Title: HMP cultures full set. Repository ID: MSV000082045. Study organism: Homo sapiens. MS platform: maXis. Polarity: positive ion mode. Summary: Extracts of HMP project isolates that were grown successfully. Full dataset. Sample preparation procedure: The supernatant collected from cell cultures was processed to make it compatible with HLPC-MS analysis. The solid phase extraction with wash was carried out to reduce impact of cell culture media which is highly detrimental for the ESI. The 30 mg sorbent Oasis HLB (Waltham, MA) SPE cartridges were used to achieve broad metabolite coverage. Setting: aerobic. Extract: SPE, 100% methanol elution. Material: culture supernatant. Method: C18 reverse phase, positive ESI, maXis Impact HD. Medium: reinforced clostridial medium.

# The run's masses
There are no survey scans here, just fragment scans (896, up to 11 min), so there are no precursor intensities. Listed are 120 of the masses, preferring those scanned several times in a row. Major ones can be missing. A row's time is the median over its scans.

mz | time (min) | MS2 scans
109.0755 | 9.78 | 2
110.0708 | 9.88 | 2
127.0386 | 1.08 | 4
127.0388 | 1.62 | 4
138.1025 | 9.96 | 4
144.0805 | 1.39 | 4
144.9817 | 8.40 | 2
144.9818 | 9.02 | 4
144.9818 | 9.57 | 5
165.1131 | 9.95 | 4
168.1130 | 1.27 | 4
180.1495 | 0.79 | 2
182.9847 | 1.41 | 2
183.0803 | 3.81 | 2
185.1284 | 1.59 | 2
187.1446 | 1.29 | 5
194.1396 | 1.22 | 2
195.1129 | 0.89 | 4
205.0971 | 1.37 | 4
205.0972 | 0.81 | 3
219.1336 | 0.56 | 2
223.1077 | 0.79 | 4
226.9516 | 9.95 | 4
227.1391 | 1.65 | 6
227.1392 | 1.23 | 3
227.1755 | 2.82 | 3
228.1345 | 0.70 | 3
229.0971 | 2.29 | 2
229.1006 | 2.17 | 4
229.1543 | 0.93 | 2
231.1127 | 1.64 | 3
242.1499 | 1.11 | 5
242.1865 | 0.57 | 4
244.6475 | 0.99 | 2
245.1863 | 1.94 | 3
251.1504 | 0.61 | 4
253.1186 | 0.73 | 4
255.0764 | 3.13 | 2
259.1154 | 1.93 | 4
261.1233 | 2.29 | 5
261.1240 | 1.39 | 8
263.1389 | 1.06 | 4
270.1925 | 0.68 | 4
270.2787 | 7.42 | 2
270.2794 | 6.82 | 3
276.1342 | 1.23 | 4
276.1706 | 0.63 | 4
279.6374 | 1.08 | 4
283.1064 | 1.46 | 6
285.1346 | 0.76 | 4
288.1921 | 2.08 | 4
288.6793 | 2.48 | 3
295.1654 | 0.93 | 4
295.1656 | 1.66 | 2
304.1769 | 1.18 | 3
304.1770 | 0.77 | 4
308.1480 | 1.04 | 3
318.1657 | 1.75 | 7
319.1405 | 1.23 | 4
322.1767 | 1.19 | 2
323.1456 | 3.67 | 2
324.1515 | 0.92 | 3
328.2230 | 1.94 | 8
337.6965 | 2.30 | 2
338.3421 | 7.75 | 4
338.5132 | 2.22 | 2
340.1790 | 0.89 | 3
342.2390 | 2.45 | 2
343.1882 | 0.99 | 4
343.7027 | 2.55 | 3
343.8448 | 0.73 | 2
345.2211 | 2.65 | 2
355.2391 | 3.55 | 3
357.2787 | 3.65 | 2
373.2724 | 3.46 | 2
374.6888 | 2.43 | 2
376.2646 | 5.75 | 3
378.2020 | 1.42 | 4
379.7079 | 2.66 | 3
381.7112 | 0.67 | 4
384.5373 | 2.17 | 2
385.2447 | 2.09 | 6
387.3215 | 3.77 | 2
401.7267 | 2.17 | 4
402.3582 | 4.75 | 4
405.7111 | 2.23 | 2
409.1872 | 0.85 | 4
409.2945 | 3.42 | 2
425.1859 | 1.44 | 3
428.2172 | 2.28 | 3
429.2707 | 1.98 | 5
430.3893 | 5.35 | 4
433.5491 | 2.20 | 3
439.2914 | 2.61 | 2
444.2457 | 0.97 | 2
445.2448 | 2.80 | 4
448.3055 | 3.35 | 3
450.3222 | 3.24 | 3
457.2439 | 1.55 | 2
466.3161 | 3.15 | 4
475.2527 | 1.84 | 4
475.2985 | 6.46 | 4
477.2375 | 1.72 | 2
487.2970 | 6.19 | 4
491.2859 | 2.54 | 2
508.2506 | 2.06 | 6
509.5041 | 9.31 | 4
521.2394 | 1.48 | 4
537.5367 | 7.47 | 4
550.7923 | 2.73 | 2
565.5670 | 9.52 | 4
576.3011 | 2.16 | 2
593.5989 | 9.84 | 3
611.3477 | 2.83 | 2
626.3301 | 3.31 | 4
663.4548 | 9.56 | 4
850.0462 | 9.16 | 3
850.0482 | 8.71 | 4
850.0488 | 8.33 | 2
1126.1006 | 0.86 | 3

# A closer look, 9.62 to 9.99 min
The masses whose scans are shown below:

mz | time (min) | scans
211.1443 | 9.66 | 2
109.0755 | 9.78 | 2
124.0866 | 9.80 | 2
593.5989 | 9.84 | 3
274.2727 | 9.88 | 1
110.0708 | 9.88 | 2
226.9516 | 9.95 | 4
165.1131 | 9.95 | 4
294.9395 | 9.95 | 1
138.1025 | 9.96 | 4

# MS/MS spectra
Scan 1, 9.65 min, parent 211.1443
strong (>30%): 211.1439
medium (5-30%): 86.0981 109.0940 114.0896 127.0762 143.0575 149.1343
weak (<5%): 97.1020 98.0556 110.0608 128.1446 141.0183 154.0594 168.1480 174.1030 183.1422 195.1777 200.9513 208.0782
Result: Tentative composition C11H19N2O2+.

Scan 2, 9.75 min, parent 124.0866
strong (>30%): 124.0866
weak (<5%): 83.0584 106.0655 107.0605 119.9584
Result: Composition C6H10N3+; not identified further. This scan alone may not settle the call.

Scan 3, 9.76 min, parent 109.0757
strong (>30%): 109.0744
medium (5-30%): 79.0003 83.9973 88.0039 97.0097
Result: Tentative composition C6H9N2+. This scan alone may not settle the call.

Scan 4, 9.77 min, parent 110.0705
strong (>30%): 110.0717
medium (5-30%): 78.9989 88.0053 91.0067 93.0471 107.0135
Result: Composition C5H8N3+; not identified further. This scan alone may not settle the call.

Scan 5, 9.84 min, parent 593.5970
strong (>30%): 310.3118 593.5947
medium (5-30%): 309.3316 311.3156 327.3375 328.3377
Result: [M+H]+ of C38H76N2O2; probably CCCCCCCCCCCCCCCCCC(=O)NCCNC(=O)CCCCCCCCCCCCCCCCC or a near isomer. Class: Fatty Acyls.
Peak formulas, by exact mass:
- 310.3118 C20H40NO+
- 327.3375 C20H43N2O+
- 593.5947 precursor

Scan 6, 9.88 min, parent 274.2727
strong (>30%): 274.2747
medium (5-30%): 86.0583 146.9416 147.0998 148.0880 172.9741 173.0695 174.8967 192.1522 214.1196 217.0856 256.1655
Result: Tentative composition C16H36NO2+. This scan alone may not settle the call.

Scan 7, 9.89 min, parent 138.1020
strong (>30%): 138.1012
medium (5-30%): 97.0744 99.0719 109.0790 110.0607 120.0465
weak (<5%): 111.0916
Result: Tentative composition C7H12N3+.

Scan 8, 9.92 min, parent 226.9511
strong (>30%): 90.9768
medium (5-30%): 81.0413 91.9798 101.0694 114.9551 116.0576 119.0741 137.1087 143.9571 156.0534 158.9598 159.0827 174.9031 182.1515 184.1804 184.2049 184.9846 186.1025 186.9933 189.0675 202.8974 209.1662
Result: Likely salt cluster ion. This scan alone may not settle the call.

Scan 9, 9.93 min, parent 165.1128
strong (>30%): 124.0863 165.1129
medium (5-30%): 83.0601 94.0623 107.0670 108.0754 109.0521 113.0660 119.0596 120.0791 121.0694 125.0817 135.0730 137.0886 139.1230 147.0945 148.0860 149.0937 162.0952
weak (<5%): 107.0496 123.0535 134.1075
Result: Tentative composition C8H13N4+.
Peak formulas, by exact mass:
- 83.0601 C4H7N2+ loss of C4H6N2
- 119.0596 C7H7N2+ loss of CH6N2
- 124.0863 C6H10N3+ loss of C2H3N
- 125.0817 C5H9N4+ loss of C3H4
- 148.0860 C8H10N3+ loss of NH3
- 149.0937 C8H11N3+•
- 165.1129 precursor

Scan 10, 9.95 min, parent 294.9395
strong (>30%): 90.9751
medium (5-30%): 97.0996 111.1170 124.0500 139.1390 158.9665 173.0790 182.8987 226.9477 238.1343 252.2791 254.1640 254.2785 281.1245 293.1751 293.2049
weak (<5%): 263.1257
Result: No confident formula. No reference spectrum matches.

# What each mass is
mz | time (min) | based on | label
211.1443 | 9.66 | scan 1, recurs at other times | tentatively C11H19N2O2+ (perhaps background, or a peak's tail)
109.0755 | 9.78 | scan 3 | tentatively C6H9N2+
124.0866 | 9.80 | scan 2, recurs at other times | probably C6H10N3+ (perhaps background, or a peak's tail)
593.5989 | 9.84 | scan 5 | likely CCCCCCCCCCCCCCCCCC(=O)NCCNC(=O)CCCCCCCCCCCCCCCCC or an isomer, C38H76N2O2 [M+H]+, usually a lab contaminant
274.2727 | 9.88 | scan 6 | tentatively C16H36NO2+
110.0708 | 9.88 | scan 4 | probably C5H8N3+
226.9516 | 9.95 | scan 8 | probably a salt cluster ion
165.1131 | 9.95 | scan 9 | tentatively C8H13N4+
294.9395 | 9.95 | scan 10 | unlabelled
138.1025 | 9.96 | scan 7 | tentatively C7H12N3+